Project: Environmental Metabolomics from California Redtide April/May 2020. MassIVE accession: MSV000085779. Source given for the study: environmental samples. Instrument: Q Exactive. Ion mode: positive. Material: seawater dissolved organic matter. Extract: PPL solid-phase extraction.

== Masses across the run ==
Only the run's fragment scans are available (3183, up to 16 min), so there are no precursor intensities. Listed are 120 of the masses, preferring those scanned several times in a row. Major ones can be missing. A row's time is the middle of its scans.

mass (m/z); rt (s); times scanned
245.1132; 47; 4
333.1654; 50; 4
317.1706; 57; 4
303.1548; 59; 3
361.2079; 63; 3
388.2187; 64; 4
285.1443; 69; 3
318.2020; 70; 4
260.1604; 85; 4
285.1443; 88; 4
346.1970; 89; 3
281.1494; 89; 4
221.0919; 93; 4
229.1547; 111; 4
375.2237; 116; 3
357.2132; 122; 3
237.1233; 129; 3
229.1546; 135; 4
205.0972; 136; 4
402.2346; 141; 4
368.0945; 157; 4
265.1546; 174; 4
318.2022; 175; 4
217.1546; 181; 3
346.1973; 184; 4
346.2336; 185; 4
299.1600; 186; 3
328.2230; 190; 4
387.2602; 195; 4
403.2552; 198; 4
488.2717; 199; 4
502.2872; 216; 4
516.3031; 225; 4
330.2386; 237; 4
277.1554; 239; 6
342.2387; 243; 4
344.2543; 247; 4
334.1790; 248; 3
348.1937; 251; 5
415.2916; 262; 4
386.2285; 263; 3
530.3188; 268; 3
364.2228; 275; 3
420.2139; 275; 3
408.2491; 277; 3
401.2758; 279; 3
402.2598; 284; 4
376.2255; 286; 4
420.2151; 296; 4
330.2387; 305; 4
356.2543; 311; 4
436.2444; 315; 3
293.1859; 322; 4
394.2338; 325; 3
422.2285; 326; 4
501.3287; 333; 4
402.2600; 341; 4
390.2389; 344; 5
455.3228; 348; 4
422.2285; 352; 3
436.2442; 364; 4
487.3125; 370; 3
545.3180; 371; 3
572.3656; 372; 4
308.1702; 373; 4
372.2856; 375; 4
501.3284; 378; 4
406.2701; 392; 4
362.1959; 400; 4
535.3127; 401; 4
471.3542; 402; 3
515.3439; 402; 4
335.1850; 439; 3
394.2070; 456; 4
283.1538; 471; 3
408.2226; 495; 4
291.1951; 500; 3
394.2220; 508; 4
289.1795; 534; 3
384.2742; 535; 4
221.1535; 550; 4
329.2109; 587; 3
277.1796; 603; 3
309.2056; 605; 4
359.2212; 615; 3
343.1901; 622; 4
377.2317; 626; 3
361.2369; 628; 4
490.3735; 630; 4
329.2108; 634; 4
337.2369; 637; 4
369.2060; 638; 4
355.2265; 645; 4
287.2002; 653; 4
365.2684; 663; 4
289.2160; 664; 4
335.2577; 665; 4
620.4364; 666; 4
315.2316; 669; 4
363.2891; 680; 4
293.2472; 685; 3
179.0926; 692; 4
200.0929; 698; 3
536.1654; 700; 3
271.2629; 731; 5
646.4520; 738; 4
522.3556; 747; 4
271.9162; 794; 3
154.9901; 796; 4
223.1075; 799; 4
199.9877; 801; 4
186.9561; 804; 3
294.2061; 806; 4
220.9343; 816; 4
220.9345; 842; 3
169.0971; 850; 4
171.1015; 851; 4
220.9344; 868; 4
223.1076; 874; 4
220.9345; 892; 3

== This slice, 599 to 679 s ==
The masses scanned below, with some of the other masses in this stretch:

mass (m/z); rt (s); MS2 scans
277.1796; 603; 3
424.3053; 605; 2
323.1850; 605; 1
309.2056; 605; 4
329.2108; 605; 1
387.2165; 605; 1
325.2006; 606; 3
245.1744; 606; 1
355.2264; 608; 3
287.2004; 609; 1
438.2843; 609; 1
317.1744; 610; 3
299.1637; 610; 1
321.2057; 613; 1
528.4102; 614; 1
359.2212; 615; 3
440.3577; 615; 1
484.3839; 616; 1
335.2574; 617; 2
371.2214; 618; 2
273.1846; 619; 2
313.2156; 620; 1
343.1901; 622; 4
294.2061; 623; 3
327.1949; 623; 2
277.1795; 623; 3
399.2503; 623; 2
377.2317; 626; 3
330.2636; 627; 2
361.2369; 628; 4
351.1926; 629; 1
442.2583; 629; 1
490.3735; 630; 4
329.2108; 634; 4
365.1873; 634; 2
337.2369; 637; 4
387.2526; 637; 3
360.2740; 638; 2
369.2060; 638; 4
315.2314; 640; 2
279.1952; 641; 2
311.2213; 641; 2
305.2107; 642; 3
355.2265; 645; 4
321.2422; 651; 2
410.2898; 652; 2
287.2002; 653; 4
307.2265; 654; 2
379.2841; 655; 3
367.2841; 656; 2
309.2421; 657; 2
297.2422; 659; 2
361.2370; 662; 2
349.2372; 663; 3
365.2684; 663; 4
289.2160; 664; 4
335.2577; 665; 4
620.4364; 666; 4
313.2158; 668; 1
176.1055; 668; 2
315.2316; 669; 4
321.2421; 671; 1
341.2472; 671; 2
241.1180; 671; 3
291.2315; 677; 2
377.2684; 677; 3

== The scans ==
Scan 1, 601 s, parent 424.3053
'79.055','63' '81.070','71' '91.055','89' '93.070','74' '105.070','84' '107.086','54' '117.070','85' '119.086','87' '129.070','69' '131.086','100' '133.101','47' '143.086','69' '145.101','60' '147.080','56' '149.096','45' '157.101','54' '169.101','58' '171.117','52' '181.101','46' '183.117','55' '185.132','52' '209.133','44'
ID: Likely formula C24H38O5 ([M+NH4]+, ion C24H42NO5+).
Annotated peaks: 209.133 = C16H17+; 185.132 = C14H17+; 183.117 = C14H15+; 181.101 = C14H13+; 171.117 = C13H15+; 169.101 = C13H13+; 157.101 = C12H13+; 149.096 = C10H13O+; 147.080 = C10H11O+; 145.101 = C11H13+; 143.086 = C11H11+; 133.101 = C10H13+; 131.086 = C10H11+; 129.070 = C10H9+; 119.086 = C9H11+; 117.070 = C9H9+; 107.086 = C8H11+; 105.070 = C8H9+; 93.070 = C7H9+; 91.055 = C7H7+; 81.070 = C6H9+; 79.055 = C6H7+

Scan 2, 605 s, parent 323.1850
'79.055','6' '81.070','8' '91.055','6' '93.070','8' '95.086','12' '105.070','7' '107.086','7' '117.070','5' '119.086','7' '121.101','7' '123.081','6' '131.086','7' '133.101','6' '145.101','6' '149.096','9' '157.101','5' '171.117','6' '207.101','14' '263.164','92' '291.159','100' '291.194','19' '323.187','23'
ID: The ion is C18H27O5+.
Annotated peaks: 323.187 = C18H27O5+ (precursor); 291.159 = C17H23O4+ (CH4O lost); 263.164 = C16H23O3+ (C2H4O2 lost); 207.101 = C12H15O3+ (C6H12O2 lost); 171.117 = C13H15+ (C5H12O5 lost); 157.101 = C12H13+ (C6H14O5 lost); 149.096 = C10H13O+ (C8H14O4 lost); 145.101 = C11H13+ (C7H14O5 lost); 133.101 = C10H13+ (C8H14O5 lost); 131.086 = C10H11+ (C8H16O5 lost); 123.081 = C8H11O+; 121.101 = C9H13+; 119.086 = C9H11+; 117.070 = C9H9+; 107.086 = C8H11+; 105.070 = C8H9+; 95.086 = C7H11+; 93.070 = C7H9+; 91.055 = C7H7+; 81.070 = C6H9+; 79.055 = C6H7+

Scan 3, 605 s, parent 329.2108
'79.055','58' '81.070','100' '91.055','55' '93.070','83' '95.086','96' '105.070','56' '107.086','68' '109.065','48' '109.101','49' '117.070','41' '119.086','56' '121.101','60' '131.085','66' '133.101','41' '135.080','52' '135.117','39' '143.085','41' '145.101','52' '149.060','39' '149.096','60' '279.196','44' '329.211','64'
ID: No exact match. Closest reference: 7-ethenyl-1,4a,7-trimethyl-6-oxo-2,3,4,8,8a,9,10,10a-octahydrophenanthrene-1-carboxylic acid, C=CC1(C)CC2CCC3C(C)(C(=O)O)CCCC3(C)C2=CC1=O ([M+H]+ 317.2111), shifted by +12.0000 (+C). 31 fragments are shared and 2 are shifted. So [M+H]+ of C21H28O3. The link is tentative.
Annotated peaks: 329.211 = C21H29O3+ (precursor); 149.096 = C10H13O+ (C11H16O2 lost); 145.101 = C11H13+ (C10H16O3 lost); 143.085 = C11H11+ (C10H18O3 lost); 135.117 = C10H15+ (C11H14O3 lost); 135.080 = C9H11O+ (C12H18O2 lost); 133.101 = C10H13+ (C11H16O3 lost); 131.085 = C10H11+ (C11H18O3 lost); 121.101 = C9H13+; 119.086 = C9H11+; 117.070 = C9H9+; 109.101 = C8H13+; 109.065 = C7H9O+; 107.086 = C8H11+; 105.070 = C8H9+; 95.086 = C7H11+; 93.070 = C7H9+; 91.055 = C7H7+; 81.070 = C6H9+; 79.055 = C6H7+

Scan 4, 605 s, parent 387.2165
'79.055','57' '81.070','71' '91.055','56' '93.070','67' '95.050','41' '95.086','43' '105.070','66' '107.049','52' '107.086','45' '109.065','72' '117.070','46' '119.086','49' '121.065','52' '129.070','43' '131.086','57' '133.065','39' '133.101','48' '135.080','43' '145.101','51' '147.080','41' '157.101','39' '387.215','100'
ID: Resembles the [M+H]+ spectrum of Canrenoic acid (CC12CCC(=O)C=C1C=CC1C2CCC2(C)C1CCC2(O)CCC(=O)O, m/z 359.2217); the precursor differs by +CO. 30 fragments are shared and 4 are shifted. Likely C23H30O5, observed as [M+H]+. The formula is firmer than the structure.
Annotated peaks: 387.215 = C23H31O5+ (precursor); 157.101 = C12H13+; 147.080 = C10H11O+; 145.101 = C11H13+; 135.080 = C9H11O+; 133.101 = C10H13+; 133.065 = C9H9O+; 131.086 = C10H11+; 129.070 = C10H9+; 121.065 = C8H9O+; 119.086 = C9H11+; 117.070 = C9H9+; 109.065 = C7H9O+; 107.086 = C8H11+; 107.049 = C7H7O+; 105.070 = C8H9+; 95.086 = C7H11+; 95.050 = C6H7O+; 93.070 = C7H9+; 91.055 = C7H7+; 81.070 = C6H9+; 79.055 = C6H7+

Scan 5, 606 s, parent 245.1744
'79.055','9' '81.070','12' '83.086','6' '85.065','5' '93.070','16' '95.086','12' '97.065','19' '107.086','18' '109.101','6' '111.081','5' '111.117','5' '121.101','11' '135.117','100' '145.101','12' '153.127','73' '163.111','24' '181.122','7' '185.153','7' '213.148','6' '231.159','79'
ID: Likely formula C13H24O4 ([M+H]+, ion C13H25O4+). Likely class: Fatty Acyls.
Chance of each structure for C13H24O4 [M+H]+: Dimethyl undecanedioate, COC(=O)CCCCCCCCCC(=O)OC: 14%; 12-methoxy-12-oxododecanoic acid, COC(=O)CCCCCCCCCCC(=O)O: 4%; something else: 82%
Annotated peaks: 231.159 = C12H23O4+ (CH2 lost); 213.148 = C12H21O3+ (CH4O lost); 185.153 = C11H21O2+ (C2H4O2 lost); 181.122 = C11H17O2+; 163.111 = C11H15O+; 153.127 = C10H17O+ (C3H8O3 lost); 145.101 = C11H13+; 135.117 = C10H15+; 121.101 = C9H13+; 111.117 = C8H15+ (C5H10O4 lost); 111.081 = C7H11O+ (C6H14O3 lost); 109.101 = C8H13+ (C5H12O4 lost); 107.086 = C8H11+; 97.065 = C6H9O+ (C7H16O3 lost); 95.086 = C7H11+ (C6H14O4 lost); 93.070 = C7H9+; 85.065 = C5H9O+ (C8H16O3 lost); 83.086 = C6H11+ (C7H14O4 lost); 81.070 = C6H9+ (C7H16O4 lost); 79.055 = C6H7+

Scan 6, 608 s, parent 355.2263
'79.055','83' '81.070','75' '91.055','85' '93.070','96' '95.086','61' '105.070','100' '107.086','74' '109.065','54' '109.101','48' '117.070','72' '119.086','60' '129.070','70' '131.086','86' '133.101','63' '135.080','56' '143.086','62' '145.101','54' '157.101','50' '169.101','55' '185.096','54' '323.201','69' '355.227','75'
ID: The ion is C23H31O3+.
Annotated peaks: 355.227 = C23H31O3+ (precursor); 323.201 = C22H27O2+ (CH4O lost); 185.096 = C13H13O+ (C10H18O2 lost); 169.101 = C13H13+ (C10H18O3 lost); 157.101 = C12H13+ (C11H18O3 lost); 145.101 = C11H13+; 143.086 = C11H11+; 135.080 = C9H11O+; 133.101 = C10H13+; 131.086 = C10H11+; 129.070 = C10H9+; 119.086 = C9H11+; 117.070 = C9H9+; 109.101 = C8H13+; 109.065 = C7H9O+; 107.086 = C8H11+; 105.070 = C8H9+; 95.086 = C7H11+; 93.070 = C7H9+; 91.055 = C7H7+; 81.070 = C6H9+; 79.055 = C6H7+

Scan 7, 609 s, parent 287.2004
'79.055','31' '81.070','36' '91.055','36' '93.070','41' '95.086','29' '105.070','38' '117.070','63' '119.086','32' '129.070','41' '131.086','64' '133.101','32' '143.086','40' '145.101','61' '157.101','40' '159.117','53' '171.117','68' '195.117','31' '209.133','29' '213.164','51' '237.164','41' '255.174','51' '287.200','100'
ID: The ion is C19H27O2+.
Annotated peaks: 287.200 = C19H27O2+ (precursor); 255.174 = C18H23O+ (CH4O lost); 237.164 = C18H21+; 213.164 = C16H21+ (C3H6O2 lost); 209.133 = C16H17+; 171.117 = C13H15+ (C6H12O2 lost); 159.117 = C12H15+ (C7H12O2 lost); 157.101 = C12H13+ (C7H14O2 lost); 145.101 = C11H13+ (C8H14O2 lost); 143.086 = C11H11+ (C8H16O2 lost); 133.101 = C10H13+ (C9H14O2 lost); 131.086 = C10H11+ (C9H16O2 lost); 129.070 = C10H9+ (C9H18O2 lost); 119.086 = C9H11+ (C10H16O2 lost); 117.070 = C9H9+ (C10H18O2 lost); 105.070 = C8H9+ (C11H18O2 lost); 95.086 = C7H11+ (C12H16O2 lost); 93.070 = C7H9+ (C12H18O2 lost); 91.055 = C7H7+ (C12H20O2 lost); 81.070 = C6H9+; 79.055 = C6H7+

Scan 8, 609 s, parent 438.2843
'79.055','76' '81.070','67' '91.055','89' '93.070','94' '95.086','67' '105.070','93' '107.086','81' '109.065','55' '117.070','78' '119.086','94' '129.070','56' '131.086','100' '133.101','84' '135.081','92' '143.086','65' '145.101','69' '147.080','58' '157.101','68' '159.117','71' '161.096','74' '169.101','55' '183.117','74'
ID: Likely formula C24H36O6 ([M+NH4]+, ion C24H40NO6+).
Annotated peaks: 183.117 = C14H15+; 169.101 = C13H13+; 161.096 = C11H13O+; 159.117 = C12H15+; 157.101 = C12H13+; 147.080 = C10H11O+; 145.101 = C11H13+; 143.086 = C11H11+; 135.081 = C9H11O+; 133.101 = C10H13+; 131.086 = C10H11+; 129.070 = C10H9+; 119.086 = C9H11+; 117.070 = C9H9+; 109.065 = C7H9O+; 107.086 = C8H11+; 105.070 = C8H9+; 95.086 = C7H11+; 93.070 = C7H9+; 91.055 = C7H7+; 81.070 = C6H9+; 79.055 = C6H7+

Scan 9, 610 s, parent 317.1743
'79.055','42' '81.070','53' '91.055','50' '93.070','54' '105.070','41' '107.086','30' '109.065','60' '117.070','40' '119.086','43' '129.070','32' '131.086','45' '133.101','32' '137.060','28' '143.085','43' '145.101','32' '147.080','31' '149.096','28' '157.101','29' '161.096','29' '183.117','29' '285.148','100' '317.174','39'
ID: The ion is C19H25O4+.
Annotated peaks: 317.174 = C19H25O4+ (precursor); 285.148 = C18H21O3+ (CH4O lost); 183.117 = C14H15+ (C5H10O4 lost); 161.096 = C11H13O+ (C8H12O3 lost); 157.101 = C12H13+ (C7H12O4 lost); 149.096 = C10H13O+ (C9H12O3 lost); 147.080 = C10H11O+ (C9H14O3 lost); 145.101 = C11H13+ (C8H12O4 lost); 143.085 = C11H11+ (C8H14O4 lost); 137.060 = C8H9O2+ (C11H16O2 lost); 133.101 = C10H13+ (C9H12O4 lost); 131.086 = C10H11+ (C9H14O4 lost); 129.070 = C10H9+ (C9H16O4 lost); 119.086 = C9H11+ (C10H14O4 lost); 117.070 = C9H9+; 109.065 = C7H9O+; 107.086 = C8H11+; 105.070 = C8H9+; 93.070 = C7H9+; 91.055 = C7H7+; 81.070 = C6H9+; 79.055 = C6H7+

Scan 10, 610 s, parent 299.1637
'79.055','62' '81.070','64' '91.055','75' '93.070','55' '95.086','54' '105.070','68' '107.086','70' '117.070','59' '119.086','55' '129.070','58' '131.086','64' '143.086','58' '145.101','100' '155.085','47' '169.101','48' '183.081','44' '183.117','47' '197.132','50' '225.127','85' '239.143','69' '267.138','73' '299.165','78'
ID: The ion is C19H23O3+.
Annotated peaks: 299.165 = C19H23O3+ (precursor); 267.138 = C18H19O2+ (CH4O lost); 239.143 = C17H19O+ (C2H4O2 lost); 225.127 = C16H17O+ (C3H6O2 lost); 197.132 = C15H17+ (C4H6O3 lost); 183.117 = C14H15+ (C5H8O3 lost); 183.081 = C13H11O+ (C6H12O2 lost); 169.101 = C13H13+ (C6H10O3 lost); 155.085 = C12H11+ (C7H12O3 lost); 145.101 = C11H13+ (C8H10O3 lost); 143.086 = C11H11+ (C8H12O3 lost); 131.086 = C10H11+ (C9H12O3 lost); 129.070 = C10H9+ (C9H14O3 lost); 119.086 = C9H11+ (C10H12O3 lost); 117.070 = C9H9+ (C10H14O3 lost); 107.086 = C8H11+ (C11H12O3 lost); 105.070 = C8H9+ (C11H14O3 lost); 95.086 = C7H11+; 93.070 = C7H9+; 91.055 = C7H7+; 81.070 = C6H9+; 79.055 = C6H7+

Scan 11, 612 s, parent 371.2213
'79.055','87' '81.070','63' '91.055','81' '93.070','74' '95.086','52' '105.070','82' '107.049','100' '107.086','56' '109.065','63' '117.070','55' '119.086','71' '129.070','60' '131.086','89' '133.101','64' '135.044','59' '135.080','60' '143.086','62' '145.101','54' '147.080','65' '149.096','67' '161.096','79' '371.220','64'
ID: The ion is C23H31O4+.
Annotated peaks: 371.220 = C23H31O4+ (precursor); 161.096 = C11H13O+; 149.096 = C10H13O+; 147.080 = C10H11O+; 145.101 = C11H13+; 143.086 = C11H11+; 135.080 = C9H11O+; 135.044 = C8H7O2+; 133.101 = C10H13+; 131.086 = C10H11+; 129.070 = C10H9+; 119.086 = C9H11+; 117.070 = C9H9+; 109.065 = C7H9O+; 107.086 = C8H11+; 107.049 = C7H7O+; 105.070 = C8H9+; 95.086 = C7H11+; 93.070 = C7H9+; 91.055 = C7H7+; 81.070 = C6H9+; 79.055 = C6H7+

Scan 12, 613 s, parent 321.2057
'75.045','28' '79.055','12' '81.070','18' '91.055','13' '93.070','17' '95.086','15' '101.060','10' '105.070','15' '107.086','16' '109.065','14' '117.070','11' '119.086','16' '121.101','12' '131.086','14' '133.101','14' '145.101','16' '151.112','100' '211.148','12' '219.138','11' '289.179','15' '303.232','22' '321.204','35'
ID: The ion is C19H29O4+.
Annotated peaks: 321.204 = C19H29O4+ (precursor); 219.138 = C14H19O2+ (C5H10O2 lost); 211.148 = C16H19+; 151.112 = C10H15O+ (C9H14O3 lost); 145.101 = C11H13+ (C8H16O4 lost); 133.101 = C10H13+ (C9H16O4 lost); 131.086 = C10H11+ (C9H18O4 lost); 121.101 = C9H13+; 119.086 = C9H11+; 117.070 = C9H9+; 109.065 = C7H9O+; 107.086 = C8H11+; 105.070 = C8H9+; 101.060 = C5H9O2+; 95.086 = C7H11+; 93.070 = C7H9+; 91.055 = C7H7+; 81.070 = C6H9+; 79.055 = C6H7+; 75.045 = C3H7O2+

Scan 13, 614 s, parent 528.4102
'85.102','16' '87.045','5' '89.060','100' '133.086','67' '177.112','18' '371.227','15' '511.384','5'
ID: Likely formula C26H54O9 ([M+NH4]+, ion C26H58NO9+). Likely class: Organooxygen compounds.
Chance of each structure for C26H54O9 [M+NH4]+: CCCCCCCCCCOCCOCCOCCOCCOCCOCCOCCOCCO: 46%; CC(C)CCCCCCCOCCOCCOCCOCCOCCOCCOCCOCCO: 5%; something else: 49%
Annotated peaks: 511.384 = C26H55O9+ (NH3 lost); 371.227 = C16H35O9+ (C10H23N lost); 177.112 = C8H17O4+; 133.086 = C6H13O3+; 89.060 = C4H9O2+; 87.045 = C4H7O2+; 85.102 = C6H13+

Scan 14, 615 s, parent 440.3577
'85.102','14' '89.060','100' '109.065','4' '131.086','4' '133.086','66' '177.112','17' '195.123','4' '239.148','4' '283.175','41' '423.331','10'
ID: Likely formula C22H46O7 ([M+NH4]+, ion C22H50NO7+). Likely class: Organooxygen compounds.
Chance of each structure for C22H46O7 [M+NH4]+: CCCCCCCCCCOCCOCCOCCOCCOCCOCCO: 44%; CC(C)CCCCCCCOCCOCCOCCOCCOCCOCCO: 5%; something else: 51%
Annotated peaks: 423.331 = C22H47O7+ (NH3 lost); 283.175 = C12H27O7+ (C10H23N lost); 239.148 = C10H23O6+; 195.123 = C8H19O5+; 177.112 = C8H17O4+; 133.086 = C6H13O3+; 131.086 = C10H11+; 109.065 = C7H9O+; 89.060 = C4H9O2+; 85.102 = C6H13+

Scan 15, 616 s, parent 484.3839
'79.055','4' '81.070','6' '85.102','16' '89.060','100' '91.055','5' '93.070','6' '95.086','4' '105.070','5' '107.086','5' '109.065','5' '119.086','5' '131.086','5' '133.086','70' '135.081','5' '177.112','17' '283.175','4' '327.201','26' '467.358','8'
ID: Likely formula C24H50O8 ([M+NH4]+, ion C24H54NO8+). Likely class: Organooxygen compounds.
Chance of each structure for C24H50O8 [M+NH4]+: CCCCCCCCCCOCCOCCOCCOCCOCCOCCOCCO: 50%; something else: 50%
Annotated peaks: 467.358 = C24H51O8+ (NH3 lost); 327.201 = C14H31O8+ (C10H23N lost); 283.175 = C12H27O7+; 177.112 = C8H17O4+; 135.081 = C9H11O+; 133.086 = C6H13O3+; 131.086 = C10H11+; 119.086 = C9H11+; 109.065 = C7H9O+; 107.086 = C8H11+; 105.070 = C8H9+; 95.086 = C7H11+; 93.070 = C7H9+; 91.055 = C7H7+; 89.060 = C4H9O2+; 85.102 = C6H13+; 81.070 = C6H9+; 79.055 = C6H7+

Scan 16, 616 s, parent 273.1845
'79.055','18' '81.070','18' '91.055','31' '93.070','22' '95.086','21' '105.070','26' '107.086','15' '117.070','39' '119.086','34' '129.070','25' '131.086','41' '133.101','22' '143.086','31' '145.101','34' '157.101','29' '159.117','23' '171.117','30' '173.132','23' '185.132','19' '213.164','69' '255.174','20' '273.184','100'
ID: The ion is C18H25O2+.
Annotated peaks: 273.184 = C18H25O2+ (precursor); 255.174 = C18H23O+ (H2O lost); 213.164 = C16H21+ (C2H4O2 lost); 185.132 = C14H17+ (C4H8O2 lost); 173.132 = C13H17+ (C5H8O2 lost); 171.117 = C13H15+ (C5H10O2 lost); 159.117 = C12H15+ (C6H10O2 lost); 157.101 = C12H13+ (C6H12O2 lost); 145.101 = C11H13+ (C7H12O2 lost); 143.086 = C11H11+ (C7H14O2 lost); 133.101 = C10H13+ (C8H12O2 lost); 131.086 = C10H11+ (C8H14O2 lost); 129.070 = C10H9+ (C8H16O2 lost); 119.086 = C9H11+ (C9H14O2 lost); 117.070 = C9H9+ (C9H16O2 lost); 107.086 = C8H11+ (C10H14O2 lost); 105.070 = C8H9+ (C10H16O2 lost); 95.086 = C7H11+ (C11H14O2 lost); 93.070 = C7H9+ (C11H16O2 lost); 91.055 = C7H7+ (C11H18O2 lost); 81.070 = C6H9+ (C12H16O2 lost); 79.055 = C6H7+ (C12H18O2 lost)

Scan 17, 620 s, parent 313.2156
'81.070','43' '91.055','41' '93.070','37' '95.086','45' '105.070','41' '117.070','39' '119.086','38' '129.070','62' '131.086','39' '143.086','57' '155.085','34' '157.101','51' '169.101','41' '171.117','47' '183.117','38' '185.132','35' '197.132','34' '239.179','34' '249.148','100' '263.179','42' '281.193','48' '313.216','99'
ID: The ion is C21H29O2+.
Annotated peaks: 313.216 = C21H29O2+ (precursor); 263.179 = C20H23+; 239.179 = C18H23+ (C3H6O2 lost); 197.132 = C15H17+ (C6H12O2 lost); 185.132 = C14H17+ (C7H12O2 lost); 183.117 = C14H15+ (C7H14O2 lost); 171.117 = C13H15+ (C8H14O2 lost); 169.101 = C13H13+ (C8H16O2 lost); 157.101 = C12H13+ (C9H16O2 lost); 155.085 = C12H11+ (C9H18O2 lost); 143.086 = C11H11+ (C10H18O2 lost); 131.086 = C10H11+ (C11H18O2 lost); 129.070 = C10H9+ (C11H20O2 lost); 119.086 = C9H11+ (C12H18O2 lost); 117.070 = C9H9+ (C12H20O2 lost); 105.070 = C8H9+; 95.086 = C7H11+; 93.070 = C7H9+; 91.055 = C7H7+; 81.070 = C6H9+

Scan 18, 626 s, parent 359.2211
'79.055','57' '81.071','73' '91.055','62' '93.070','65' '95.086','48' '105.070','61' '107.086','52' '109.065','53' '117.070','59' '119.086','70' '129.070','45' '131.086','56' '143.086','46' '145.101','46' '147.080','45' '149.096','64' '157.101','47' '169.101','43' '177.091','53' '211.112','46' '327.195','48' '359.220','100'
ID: Likely formula C22H30O4 ([M+H]+, ion C22H31O4+).
Chance of each structure for C22H30O4 [M+H]+: Canrenoic acid, CC12CCC(=O)C=C1C=CC1C2CCC2(C)C1CCC2(O)CCC(=O)O: 16%; something else: 84%
Annotated peaks: 359.220 = C22H31O4+ (precursor); 327.195 = C21H27O3+ (CH4O lost); 211.112 = C15H15O+ (C7H16O3 lost); 177.091 = C11H13O2+ (C11H18O2 lost); 169.101 = C13H13+ (C9H18O4 lost); 157.101 = C12H13+; 149.096 = C10H13O+; 147.080 = C10H11O+; 145.101 = C11H13+; 143.086 = C11H11+; 131.086 = C10H11+; 129.070 = C10H9+; 119.086 = C9H11+; 117.070 = C9H9+; 109.065 = C7H9O+; 107.086 = C8H11+; 105.070 = C8H9+; 95.086 = C7H11+; 93.070 = C7H9+; 91.055 = C7H7+; 81.071 = C6H9+; 79.055 = C6H7+

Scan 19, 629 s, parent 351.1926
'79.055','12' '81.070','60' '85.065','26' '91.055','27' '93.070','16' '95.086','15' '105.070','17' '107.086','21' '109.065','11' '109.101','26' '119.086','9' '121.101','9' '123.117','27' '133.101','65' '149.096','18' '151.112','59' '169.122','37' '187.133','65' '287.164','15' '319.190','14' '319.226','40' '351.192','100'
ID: Tentative composition C19H23N6O+. The call may need more than this one scan.
Annotated peaks: 351.192 = C19H23N6O+ (precursor); 151.112 = C10H15O+; 149.096 = C10H13O+; 133.101 = C10H13+; 123.117 = C9H15+; 121.101 = C9H13+; 119.086 = C9H11+; 109.101 = C8H13+; 109.065 = C7H9O+; 107.086 = C8H11+; 105.070 = C8H9+; 95.086 = C7H11+; 93.070 = C7H9+; 91.055 = C7H7+; 85.065 = C5H9O+; 81.070 = C6H9+; 79.055 = C6H7+

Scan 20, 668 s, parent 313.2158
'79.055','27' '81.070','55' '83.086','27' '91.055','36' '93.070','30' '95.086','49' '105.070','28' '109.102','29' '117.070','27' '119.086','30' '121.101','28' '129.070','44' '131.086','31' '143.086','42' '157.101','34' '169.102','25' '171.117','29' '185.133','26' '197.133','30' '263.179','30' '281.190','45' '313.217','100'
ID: The ion is C21H29O2+.
Annotated peaks: 313.217 = C21H29O2+ (precursor); 281.190 = C20H25O+ (CH4O lost); 263.179 = C20H23+; 197.133 = C15H17+ (C6H12O2 lost); 185.133 = C14H17+ (C7H12O2 lost); 171.117 = C13H15+ (C8H14O2 lost); 169.102 = C13H13+ (C8H16O2 lost); 157.101 = C12H13+ (C9H16O2 lost); 143.086 = C11H11+ (C10H18O2 lost); 131.086 = C10H11+ (C11H18O2 lost); 129.070 = C10H9+ (C11H20O2 lost); 121.101 = C9H13+ (C12H16O2 lost); 119.086 = C9H11+ (C12H18O2 lost); 117.070 = C9H9+ (C12H20O2 lost); 109.102 = C8H13+; 105.070 = C8H9+; 95.086 = C7H11+; 93.070 = C7H9+; 91.055 = C7H7+; 83.086 = C6H11+; 81.070 = C6H9+; 79.055 = C6H7+

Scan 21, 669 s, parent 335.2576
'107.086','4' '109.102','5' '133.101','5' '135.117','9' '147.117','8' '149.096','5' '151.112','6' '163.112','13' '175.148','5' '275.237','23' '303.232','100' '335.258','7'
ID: Level 3: related to the [M+H]+ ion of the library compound, C=C1CCC2C(C)(C)CCCC2(C)C1CCC(=CC(=O)OC)COC(C)=O, with -C2H2O (-42.0106 Da). 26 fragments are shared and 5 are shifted. Ion C21H35O3+, neutral C21H34O3. Treat the relationship as a lead only.
Annotated peaks: 335.258 = C21H35O3+ (precursor); 303.232 = C20H31O2+ (CH4O lost); 275.237 = C19H31O+ (C2H4O2 lost); 175.148 = C13H19+ (C8H16O3 lost); 151.112 = C10H15O+ (C11H20O2 lost); 147.117 = C11H15+ (C10H20O3 lost); 135.117 = C10H15+; 133.101 = C10H13+; 109.102 = C8H13+; 107.086 = C8H11+

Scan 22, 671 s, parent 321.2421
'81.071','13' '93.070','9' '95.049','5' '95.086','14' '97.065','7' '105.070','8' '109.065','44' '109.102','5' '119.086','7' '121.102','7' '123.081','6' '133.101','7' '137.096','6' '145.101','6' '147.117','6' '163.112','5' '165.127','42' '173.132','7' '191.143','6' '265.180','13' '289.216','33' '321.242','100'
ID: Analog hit: FA 18:3 | [M+H]+ | delta +42.0106 | +C2H2O. 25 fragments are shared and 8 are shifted. That gives C20H32O3 ([M+H]+). The scaffold is a hypothesis.
Annotated peaks: 321.242 = C20H33O3+ (precursor); 265.180 = C16H25O3+ (C4H8 lost); 191.143 = C13H19O+ (C7H14O2 lost); 173.132 = C13H17+ (C7H16O3 lost); 165.127 = C11H17O+ (C9H16O2 lost); 163.112 = C11H15O+ (C9H18O2 lost); 147.117 = C11H15+ (C9H18O3 lost); 145.101 = C11H13+ (C9H20O3 lost); 137.096 = C9H13O+ (C11H20O2 lost); 133.101 = C10H13+ (C10H20O3 lost); 123.081 = C8H11O+ (C12H22O2 lost); 121.102 = C9H13+; 119.086 = C9H11+; 109.102 = C8H13+; 109.065 = C7H9O+; 105.070 = C8H9+; 97.065 = C6H9O+; 95.086 = C7H11+; 93.070 = C7H9+; 81.071 = C6H9+

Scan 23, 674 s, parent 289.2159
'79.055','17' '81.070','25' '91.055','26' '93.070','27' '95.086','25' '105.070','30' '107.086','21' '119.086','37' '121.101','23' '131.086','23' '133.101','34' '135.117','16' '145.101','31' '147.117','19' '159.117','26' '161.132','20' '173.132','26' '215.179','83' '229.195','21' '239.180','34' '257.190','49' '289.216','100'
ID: The ion is C19H29O2+.
Annotated peaks: 289.216 = C19H29O2+ (precursor); 257.190 = C18H25O+ (CH4O lost); 239.180 = C18H23+; 229.195 = C17H25+ (C2H4O2 lost); 215.179 = C16H23+ (C3H6O2 lost); 173.132 = C13H17+ (C6H12O2 lost); 161.132 = C12H17+ (C7H12O2 lost); 159.117 = C12H15+ (C7H14O2 lost); 147.117 = C11H15+ (C8H14O2 lost); 145.101 = C11H13+ (C8H16O2 lost); 135.117 = C10H15+ (C9H14O2 lost); 133.101 = C10H13+ (C9H16O2 lost); 131.086 = C10H11+ (C9H18O2 lost); 121.101 = C9H13+ (C10H16O2 lost); 119.086 = C9H11+ (C10H18O2 lost); 107.086 = C8H11+ (C11H18O2 lost); 105.070 = C8H9+ (C11H20O2 lost); 95.086 = C7H11+ (C12H18O2 lost); 93.070 = C7H9+ (C12H20O2 lost); 91.055 = C7H7+ (C12H22O2 lost); 81.070 = C6H9+; 79.055 = C6H7+

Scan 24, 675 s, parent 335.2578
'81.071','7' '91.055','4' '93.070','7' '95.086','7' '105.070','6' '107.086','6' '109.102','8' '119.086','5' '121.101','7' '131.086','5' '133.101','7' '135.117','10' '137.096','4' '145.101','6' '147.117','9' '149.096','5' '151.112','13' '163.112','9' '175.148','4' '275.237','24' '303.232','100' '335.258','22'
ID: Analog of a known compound (C=C1CCC2C(C)(C)CCCC2(C)C1CCC(=CC(=O)OC)COC(C)=O); mass difference -42.0106, -C2H2O. (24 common, 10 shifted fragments) So [M+H]+ of C21H34O3. The scaffold is a hypothesis.
Annotated peaks: 335.258 = C21H35O3+ (precursor); 303.232 = C20H31O2+ (CH4O lost); 275.237 = C19H31O+ (C2H4O2 lost); 175.148 = C13H19+ (C8H16O3 lost); 151.112 = C10H15O+ (C11H20O2 lost); 147.117 = C11H15+ (C10H20O3 lost); 145.101 = C11H13+ (C10H22O3 lost); 137.096 = C9H13O+ (C12H22O2 lost); 135.117 = C10H15+; 133.101 = C10H13+; 131.086 = C10H11+; 121.101 = C9H13+; 119.086 = C9H11+; 109.102 = C8H13+; 107.086 = C8H11+; 105.070 = C8H9+; 95.086 = C7H11+; 93.070 = C7H9+; 91.055 = C7H7+; 81.071 = C6H9+

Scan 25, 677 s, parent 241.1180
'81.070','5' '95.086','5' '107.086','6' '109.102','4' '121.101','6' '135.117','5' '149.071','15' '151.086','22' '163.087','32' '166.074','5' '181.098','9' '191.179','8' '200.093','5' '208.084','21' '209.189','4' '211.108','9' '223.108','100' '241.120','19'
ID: Likely formula C11H16N2O4 ([M+H]+, ion C11H17N2O4+).
Annotated peaks: 241.120 = C11H17N2O4+ (precursor); 223.108 = C11H15N2O3+ (H2O lost); 211.108 = C10H15N2O3+ (CH2O lost); 208.084 = C10H12N2O3+•; 181.098 = C9H13N2O2+ (C2H4O2 lost); 163.087 = C9H11N2O+ (C2H6O3 lost); 151.086 = C8H11N2O+ (C3H6O3 lost); 149.071 = C8H9N2O+ (C3H8O3 lost); 135.117 = C10H15+ (CH2N2O4 lost); 121.101 = C9H13+ (C2H4N2O4 lost); 109.102 = C8H13+ (C3H4N2O4 lost); 107.086 = C8H11+ (C3H6N2O4 lost); 95.086 = C7H11+ (C4H6N2O4 lost); 81.070 = C6H9+ (C5H8N2O4 lost)

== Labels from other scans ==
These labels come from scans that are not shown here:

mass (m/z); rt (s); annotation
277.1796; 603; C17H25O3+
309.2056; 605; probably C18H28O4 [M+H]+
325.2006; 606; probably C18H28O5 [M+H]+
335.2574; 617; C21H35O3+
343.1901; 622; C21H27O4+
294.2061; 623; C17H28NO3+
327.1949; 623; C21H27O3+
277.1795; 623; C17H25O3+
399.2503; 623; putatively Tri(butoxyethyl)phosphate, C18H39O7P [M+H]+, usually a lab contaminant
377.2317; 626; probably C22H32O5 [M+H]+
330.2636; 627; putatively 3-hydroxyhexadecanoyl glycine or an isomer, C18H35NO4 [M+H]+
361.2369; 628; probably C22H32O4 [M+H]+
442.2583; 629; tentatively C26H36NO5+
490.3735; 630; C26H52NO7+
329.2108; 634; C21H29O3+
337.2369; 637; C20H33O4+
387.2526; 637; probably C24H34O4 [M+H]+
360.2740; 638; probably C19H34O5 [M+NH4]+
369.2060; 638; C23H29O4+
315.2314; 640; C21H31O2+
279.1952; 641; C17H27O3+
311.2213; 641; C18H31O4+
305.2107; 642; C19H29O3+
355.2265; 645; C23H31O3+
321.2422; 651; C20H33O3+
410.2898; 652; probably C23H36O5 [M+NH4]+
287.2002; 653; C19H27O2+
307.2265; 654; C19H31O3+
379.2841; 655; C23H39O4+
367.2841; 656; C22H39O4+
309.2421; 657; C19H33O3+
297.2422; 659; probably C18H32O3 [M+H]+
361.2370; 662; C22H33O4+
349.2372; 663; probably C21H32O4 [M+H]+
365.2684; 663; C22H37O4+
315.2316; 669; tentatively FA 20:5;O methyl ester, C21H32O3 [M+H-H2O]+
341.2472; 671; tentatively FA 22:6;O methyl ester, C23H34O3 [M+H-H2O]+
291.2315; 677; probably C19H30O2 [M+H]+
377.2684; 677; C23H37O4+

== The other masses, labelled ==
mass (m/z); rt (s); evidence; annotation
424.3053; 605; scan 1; probably C24H38O5 [M+NH4]+
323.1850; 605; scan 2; C18H27O5+
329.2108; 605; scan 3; probably C21H28O3 [M+H]+
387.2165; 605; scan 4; probably C23H30O5 [M+H]+
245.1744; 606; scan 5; probably C13H24O4 [M+H]+
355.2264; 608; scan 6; C23H31O3+
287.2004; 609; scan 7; C19H27O2+
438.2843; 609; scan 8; probably C24H36O6 [M+NH4]+
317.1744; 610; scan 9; C19H25O4+
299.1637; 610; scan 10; C19H23O3+
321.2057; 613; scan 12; C19H29O4+
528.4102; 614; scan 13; probably C26H54O9 [M+NH4]+
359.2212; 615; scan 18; probably C22H30O4 [M+H]+
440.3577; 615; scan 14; probably C22H46O7 [M+NH4]+
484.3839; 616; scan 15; probably C24H50O8 [M+NH4]+
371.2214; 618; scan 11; C23H31O4+
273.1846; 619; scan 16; C18H25O2+
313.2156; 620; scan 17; C21H29O2+
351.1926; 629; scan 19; tentatively C19H23N6O+
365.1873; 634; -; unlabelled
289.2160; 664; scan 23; C19H29O2+
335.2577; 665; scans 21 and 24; probably C21H34O3 [M+H]+
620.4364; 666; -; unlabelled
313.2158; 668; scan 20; C21H29O2+
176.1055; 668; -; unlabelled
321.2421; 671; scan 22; probably C20H32O3 [M+H]+
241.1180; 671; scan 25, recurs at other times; probably C11H16N2O4 [M+H]+ (perhaps background, or a peak's tail)